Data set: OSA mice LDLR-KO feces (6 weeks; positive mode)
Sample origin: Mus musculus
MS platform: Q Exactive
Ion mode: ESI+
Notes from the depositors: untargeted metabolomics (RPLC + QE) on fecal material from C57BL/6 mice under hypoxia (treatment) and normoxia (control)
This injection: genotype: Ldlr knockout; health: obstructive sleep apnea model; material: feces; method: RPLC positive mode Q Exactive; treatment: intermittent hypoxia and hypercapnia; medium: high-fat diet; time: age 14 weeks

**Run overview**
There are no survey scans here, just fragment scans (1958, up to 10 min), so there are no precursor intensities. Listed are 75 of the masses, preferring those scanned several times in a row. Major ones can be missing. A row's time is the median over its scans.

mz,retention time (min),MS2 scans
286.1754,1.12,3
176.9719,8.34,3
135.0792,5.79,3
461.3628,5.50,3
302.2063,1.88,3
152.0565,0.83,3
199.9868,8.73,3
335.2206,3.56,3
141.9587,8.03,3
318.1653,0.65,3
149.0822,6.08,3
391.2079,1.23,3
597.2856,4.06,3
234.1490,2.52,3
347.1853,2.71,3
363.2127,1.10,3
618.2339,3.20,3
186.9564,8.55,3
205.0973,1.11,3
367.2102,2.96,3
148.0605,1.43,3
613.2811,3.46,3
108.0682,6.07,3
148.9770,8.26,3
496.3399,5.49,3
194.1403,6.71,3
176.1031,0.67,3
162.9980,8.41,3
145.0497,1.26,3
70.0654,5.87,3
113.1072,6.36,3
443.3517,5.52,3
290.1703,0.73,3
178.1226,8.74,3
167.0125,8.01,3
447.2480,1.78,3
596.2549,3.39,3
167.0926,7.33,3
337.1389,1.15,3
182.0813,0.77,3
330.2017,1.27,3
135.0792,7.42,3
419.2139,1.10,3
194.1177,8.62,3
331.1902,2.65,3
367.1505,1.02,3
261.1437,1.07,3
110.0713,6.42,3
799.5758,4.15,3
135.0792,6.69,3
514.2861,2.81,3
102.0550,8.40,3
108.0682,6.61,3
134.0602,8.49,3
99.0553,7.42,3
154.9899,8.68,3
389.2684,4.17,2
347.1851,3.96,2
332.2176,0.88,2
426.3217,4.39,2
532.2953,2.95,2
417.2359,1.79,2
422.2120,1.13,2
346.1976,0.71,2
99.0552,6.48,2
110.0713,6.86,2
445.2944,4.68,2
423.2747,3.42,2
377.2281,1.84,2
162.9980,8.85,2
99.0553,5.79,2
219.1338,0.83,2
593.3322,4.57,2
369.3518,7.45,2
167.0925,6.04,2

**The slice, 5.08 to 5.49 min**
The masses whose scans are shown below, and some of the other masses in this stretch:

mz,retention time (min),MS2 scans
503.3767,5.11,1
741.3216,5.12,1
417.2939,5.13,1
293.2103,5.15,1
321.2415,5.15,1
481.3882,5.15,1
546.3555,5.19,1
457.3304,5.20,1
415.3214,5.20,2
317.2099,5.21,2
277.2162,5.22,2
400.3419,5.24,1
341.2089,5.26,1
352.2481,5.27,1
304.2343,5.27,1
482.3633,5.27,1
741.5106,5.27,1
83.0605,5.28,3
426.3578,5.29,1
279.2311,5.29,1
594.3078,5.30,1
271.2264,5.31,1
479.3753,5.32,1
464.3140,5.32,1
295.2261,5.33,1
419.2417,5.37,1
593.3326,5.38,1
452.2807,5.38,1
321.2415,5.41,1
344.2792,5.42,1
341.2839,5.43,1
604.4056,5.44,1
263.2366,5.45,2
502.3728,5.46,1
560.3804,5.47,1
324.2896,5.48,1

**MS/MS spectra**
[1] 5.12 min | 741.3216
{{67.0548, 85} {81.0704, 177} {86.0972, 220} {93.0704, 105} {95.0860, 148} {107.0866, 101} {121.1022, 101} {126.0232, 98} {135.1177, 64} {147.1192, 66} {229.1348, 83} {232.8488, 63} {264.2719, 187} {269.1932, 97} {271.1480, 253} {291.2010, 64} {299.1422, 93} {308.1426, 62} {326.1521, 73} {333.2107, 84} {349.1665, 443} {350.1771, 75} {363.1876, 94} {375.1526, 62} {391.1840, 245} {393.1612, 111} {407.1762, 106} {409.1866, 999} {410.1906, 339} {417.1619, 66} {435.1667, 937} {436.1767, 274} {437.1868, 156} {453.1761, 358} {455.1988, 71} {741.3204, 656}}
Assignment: Small ions: 121.1022 C9H13+, 95.0860 C7H11+, 93.0704 C7H9+, 86.0972 C5H12N+, 81.0704 C6H9+.

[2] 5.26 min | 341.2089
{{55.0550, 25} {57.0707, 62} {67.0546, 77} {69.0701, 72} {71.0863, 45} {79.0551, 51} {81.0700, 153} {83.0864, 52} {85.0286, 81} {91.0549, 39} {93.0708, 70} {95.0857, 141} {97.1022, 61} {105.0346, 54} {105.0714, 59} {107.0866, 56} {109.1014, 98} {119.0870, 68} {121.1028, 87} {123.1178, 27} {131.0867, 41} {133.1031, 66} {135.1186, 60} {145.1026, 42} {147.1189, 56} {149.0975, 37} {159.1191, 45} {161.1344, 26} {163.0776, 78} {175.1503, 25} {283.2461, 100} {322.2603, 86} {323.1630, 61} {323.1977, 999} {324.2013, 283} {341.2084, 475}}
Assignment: Precursor loses H2O to 323.1977. C20H30NaO3+; most likely C20H30O3 as [M+Na]+. No structure assigned. A better scan would help confirm this. (p = 0.82).
Chance of each structure for C20H30O3 [M+Na]+:
5% 12-Hydroxyabietic acid, CC(C)C1=CC2=CCC3C(C)(C(=O)O)CCCC3(C)C2CC1O
5% (Ent-7alpha)-7-Hydroxy-8(14),15-pimaradien-19-oic acid, C=CC1(C)C=C2C(O)CC3C(C)(C(=O)O)CCCC3(C)C2CC1
90% something else

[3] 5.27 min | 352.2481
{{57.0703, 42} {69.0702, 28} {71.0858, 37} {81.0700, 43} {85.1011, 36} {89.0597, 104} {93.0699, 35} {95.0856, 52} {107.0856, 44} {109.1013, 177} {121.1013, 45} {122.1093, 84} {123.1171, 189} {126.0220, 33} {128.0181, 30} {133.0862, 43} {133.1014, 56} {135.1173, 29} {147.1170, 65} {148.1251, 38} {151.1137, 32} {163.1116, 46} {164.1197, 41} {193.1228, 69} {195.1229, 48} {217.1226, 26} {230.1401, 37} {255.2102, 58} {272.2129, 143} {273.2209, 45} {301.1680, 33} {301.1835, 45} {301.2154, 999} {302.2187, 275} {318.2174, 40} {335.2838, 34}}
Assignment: Fragments: 123.1171 C9H15+, 109.1013 C8H13+. Ion formula probably C20H34NO4+.

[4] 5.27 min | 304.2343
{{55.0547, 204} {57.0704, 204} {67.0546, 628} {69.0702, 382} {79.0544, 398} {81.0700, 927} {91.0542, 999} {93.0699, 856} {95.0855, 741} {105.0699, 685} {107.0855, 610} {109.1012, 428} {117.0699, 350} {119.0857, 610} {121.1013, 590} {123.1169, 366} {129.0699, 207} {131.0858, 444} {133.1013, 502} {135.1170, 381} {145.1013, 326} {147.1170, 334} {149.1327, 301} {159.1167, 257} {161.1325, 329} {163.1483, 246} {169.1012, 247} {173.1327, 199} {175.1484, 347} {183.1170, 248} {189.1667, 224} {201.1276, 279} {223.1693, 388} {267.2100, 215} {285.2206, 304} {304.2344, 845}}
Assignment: Small ions: 95.0855 C7H11+, 93.0699 C7H9+, 91.0542 C7H7+, 81.0700 C6H9+, 67.0546 C5H7+.

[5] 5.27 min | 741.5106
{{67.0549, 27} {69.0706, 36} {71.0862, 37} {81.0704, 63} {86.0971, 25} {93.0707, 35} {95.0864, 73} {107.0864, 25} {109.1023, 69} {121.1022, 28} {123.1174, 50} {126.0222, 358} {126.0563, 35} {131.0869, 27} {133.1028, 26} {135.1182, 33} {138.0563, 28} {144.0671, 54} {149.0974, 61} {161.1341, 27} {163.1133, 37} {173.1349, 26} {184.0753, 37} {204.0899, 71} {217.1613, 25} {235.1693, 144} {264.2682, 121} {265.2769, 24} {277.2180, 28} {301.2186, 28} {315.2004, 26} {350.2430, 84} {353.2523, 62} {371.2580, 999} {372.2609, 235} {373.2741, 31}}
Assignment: Ion formula probably C48H69O6+. (p = 0.79)

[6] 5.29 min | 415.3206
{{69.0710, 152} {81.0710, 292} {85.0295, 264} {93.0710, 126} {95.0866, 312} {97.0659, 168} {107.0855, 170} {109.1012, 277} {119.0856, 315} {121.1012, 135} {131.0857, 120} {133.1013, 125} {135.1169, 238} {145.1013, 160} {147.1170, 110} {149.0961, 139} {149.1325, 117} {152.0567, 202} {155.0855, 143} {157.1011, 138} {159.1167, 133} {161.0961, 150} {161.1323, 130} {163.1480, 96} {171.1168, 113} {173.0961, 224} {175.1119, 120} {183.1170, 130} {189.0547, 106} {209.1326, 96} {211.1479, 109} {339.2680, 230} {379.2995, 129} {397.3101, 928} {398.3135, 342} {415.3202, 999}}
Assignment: Precursor loses H2O to 397.3101, 2 H2O to 379.2995. C27H43O3+; most likely C27H42O3 as [M+H]+. No structure assigned. (p = 0.70).
Chance of each structure for C27H42O3 [M+H]+:
5% CC(CCC1OC1(C)C)C1CCC2C3C(O)CC4=CC(=O)CCC4(C)C3CCC12C
4% CC(CCCC(C)(C)O)C1CCC2C3C=CC4=CC(=O)CC(O)C4(C)C3CCC12C
4% CC1=C(C=CC2=CCCC3(C)C2CCC3C(C)CCCC(C)(C)O)CC(O)CC1=O
87% something else

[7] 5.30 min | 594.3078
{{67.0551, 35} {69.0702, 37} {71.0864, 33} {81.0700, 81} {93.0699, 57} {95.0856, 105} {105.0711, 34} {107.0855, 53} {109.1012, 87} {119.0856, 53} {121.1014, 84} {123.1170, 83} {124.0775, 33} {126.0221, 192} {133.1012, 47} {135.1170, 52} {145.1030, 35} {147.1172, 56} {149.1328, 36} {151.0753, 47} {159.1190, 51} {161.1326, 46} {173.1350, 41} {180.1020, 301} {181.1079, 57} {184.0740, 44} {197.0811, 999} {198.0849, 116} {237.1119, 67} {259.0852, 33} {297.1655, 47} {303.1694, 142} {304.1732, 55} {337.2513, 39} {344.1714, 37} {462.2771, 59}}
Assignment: Fragments: 197.0811 C10H13O4+, 180.1020 C10H14NO2+. Ion formula probably C31H48NO8S+. (p = 0.78)

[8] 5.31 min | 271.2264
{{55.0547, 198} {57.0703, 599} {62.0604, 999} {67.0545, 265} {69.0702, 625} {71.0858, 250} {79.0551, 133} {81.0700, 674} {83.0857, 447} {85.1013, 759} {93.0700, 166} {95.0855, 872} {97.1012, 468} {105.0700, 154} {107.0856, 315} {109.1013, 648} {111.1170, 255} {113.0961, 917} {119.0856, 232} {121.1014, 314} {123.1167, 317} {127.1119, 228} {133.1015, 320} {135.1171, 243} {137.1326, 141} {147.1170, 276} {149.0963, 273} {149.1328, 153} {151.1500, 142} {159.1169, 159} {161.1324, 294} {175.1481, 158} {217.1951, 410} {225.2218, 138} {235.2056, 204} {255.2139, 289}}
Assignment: Precursor loses 2 H2O to 235.2056, CH2O2 to 225.2218, 3 H2O to 217.1951. Fragments: 113.0961 C7H13O+, 95.0855 C7H11+, 85.1013 C6H13+, 81.0700 C6H9+. C16H31O3+; most likely C16H30O3 as [M+H]+. No structure assigned. (p = 0.94)

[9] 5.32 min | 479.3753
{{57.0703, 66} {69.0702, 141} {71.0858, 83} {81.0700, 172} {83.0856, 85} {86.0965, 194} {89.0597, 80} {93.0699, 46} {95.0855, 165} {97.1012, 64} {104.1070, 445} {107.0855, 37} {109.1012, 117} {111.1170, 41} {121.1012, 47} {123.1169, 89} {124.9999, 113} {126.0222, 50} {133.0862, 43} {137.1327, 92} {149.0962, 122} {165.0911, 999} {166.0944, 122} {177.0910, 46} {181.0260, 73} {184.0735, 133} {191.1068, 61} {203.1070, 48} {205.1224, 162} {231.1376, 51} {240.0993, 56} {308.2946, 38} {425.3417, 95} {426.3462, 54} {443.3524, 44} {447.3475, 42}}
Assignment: Small ions: 104.1070 C5H14NO+, 95.0855 C7H11+, 86.0965 C5H12N+, 81.0700 C6H9+, 69.0702 C5H9+.

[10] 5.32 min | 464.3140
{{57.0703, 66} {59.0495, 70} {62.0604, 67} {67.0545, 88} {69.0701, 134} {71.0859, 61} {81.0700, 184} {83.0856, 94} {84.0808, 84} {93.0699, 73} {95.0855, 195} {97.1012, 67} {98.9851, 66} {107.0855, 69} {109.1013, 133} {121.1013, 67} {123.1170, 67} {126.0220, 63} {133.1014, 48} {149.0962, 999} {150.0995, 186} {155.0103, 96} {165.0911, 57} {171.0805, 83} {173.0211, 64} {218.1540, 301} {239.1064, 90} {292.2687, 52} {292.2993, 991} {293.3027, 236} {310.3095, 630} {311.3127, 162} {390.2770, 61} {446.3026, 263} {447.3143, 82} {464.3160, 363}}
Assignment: Precursor loses H2O to 446.3026. Likely the lipid LPE O-18:2 (C23H46NO6P, [M+H]+). (p = 0.80)

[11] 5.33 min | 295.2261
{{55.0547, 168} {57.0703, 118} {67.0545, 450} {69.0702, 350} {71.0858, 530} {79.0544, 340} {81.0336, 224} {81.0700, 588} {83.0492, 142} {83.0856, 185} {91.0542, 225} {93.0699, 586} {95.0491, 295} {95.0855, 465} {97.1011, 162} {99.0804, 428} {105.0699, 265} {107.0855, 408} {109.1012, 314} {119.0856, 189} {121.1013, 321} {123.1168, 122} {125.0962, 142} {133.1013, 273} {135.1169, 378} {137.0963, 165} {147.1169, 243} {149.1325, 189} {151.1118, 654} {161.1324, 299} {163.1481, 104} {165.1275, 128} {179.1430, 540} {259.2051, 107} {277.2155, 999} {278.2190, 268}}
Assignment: Precursor loses H2O to 277.2155, 2 H2O to 259.2051. Peaks explained: 277.2155 C18H29O2+, 179.1430 C12H19O+, 151.1118 C10H15O+, 93.0699 C7H9+, 81.0700 C6H9+, 71.0858 C5H11+. C18H31O3+; most likely C18H30O3 as [M+H]+. No structure assigned. (p = 0.98) Likely class: Fatty Acyls.

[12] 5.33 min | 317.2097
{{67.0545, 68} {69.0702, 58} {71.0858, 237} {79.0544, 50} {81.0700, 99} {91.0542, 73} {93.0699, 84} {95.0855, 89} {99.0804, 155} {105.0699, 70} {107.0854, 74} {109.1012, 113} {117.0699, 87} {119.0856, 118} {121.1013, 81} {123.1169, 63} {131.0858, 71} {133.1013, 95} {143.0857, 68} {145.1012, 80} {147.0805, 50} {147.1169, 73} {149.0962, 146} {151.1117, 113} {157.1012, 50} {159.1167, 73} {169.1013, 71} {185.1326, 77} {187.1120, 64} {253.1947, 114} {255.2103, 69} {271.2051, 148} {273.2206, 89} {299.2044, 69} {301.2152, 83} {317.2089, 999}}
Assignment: Precursor loses CO2 to 273.2206, CH2O2 to 271.2051, CH2O2 + H2O to 253.1947. C18H30NaO3+; most likely C18H30O3 as [M+Na]+. No structure assigned. (p = 0.75)

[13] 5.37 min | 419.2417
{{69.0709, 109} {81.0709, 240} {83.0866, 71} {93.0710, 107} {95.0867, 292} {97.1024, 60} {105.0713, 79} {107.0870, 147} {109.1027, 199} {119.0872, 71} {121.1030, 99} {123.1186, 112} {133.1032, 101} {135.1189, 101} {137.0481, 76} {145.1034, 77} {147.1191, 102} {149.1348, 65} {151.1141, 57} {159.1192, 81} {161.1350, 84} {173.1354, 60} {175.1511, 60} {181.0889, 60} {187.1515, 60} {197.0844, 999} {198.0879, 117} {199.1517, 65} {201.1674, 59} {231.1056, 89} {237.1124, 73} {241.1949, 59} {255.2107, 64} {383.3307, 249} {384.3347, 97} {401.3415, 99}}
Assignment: The ion is C24H35O6+. A better scan would help confirm this. Much of the strong signal is not assigned to this ion.

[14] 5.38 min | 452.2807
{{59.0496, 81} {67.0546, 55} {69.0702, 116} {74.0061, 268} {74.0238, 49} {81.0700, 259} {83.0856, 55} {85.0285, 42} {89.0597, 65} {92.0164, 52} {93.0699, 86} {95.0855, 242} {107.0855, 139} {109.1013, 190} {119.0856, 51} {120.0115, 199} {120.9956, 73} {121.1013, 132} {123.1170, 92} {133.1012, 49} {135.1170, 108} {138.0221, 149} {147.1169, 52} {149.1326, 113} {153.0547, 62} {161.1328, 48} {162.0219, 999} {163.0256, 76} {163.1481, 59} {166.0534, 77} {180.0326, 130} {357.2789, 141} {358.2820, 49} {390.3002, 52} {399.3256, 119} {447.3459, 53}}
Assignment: Fragments: 162.0219 C5H8NO3S+, 120.0115 C3H6NO2S+, 109.1013 C8H13+, 95.0855 C7H11+, 81.0700 C6H9+, 74.0061 C2H4NS+. [M+H]+ of C25H41NO4S; best candidate, uncertain: CC(=O)NC(CS(=O)CC=C(C)CCC=C(C)CCC=C(C)CCC=C(C)C)C(=O)O. (p = 0.51).
Chance of each structure for C25H41NO4S [M+H]+:
51% CC(=O)NC(CS(=O)CC=C(C)CCC=C(C)CCC=C(C)CCC=C(C)C)C(=O)O
49% something else

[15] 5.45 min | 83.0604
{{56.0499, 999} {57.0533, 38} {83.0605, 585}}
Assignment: Precursor loses HCN to 56.0499. C4H7N2+; most likely C4H6N2 as [M+H]+. No structure assigned. (p = 0.83).
Chance of each structure for C4H6N2 [M+H]+:
29% Fomepizole, Cc1cn[nH]c1
8% 4-methylimidazole, Cc1cnc[nH]1
8% 1-Methylimidazole, Cn1ccnc1
4% 2-Methylimidazole, Cc1ncc[nH]1
51% something else

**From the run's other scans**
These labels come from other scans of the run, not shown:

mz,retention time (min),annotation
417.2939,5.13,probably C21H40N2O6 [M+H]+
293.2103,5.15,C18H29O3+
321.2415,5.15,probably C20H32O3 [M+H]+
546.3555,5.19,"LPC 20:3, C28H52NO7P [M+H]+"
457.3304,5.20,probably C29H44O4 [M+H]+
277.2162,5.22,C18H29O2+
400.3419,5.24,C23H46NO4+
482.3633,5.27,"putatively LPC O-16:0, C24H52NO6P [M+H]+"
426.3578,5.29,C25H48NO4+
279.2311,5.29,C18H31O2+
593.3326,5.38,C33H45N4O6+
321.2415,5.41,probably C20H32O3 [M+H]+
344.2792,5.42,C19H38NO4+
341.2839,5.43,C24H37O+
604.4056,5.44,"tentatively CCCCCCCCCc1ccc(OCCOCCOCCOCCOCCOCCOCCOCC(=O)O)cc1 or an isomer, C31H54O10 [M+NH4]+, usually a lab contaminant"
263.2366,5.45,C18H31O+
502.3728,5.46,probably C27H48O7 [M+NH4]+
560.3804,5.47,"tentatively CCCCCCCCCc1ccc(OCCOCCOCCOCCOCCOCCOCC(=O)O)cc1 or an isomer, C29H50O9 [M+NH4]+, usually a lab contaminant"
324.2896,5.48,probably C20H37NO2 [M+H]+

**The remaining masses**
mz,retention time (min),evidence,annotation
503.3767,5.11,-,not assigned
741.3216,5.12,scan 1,not assigned
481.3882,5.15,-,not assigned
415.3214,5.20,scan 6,probably C27H42O3 [M+H]+
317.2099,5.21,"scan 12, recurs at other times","probably C18H30O3 [M+Na]+ (perhaps background, or a peak's tail)"
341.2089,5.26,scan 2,probably C20H30O3 [M+Na]+
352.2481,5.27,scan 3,tentatively C20H34NO4+
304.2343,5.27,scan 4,not assigned
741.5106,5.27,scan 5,tentatively C48H69O6+
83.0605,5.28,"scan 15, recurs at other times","probably C4H6N2 [M+H]+ (perhaps background, or a peak's tail)"
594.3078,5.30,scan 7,tentatively C31H48NO8S+
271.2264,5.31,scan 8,probably C16H30O3 [M+H]+
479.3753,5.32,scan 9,not assigned
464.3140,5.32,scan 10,"likely LPE O-18:2, C23H46NO6P [M+H]+"
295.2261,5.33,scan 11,probably C18H30O3 [M+H]+
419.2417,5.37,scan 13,probably C24H35O6+ (the spectrum may be mixed)
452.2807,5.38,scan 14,"tentatively CC(=O)NC(CS(=O)CC=C(C)CCC=C(C)CCC=C(C)CCC=C(C)C)C(=O)O, C25H41NO4S [M+H]+"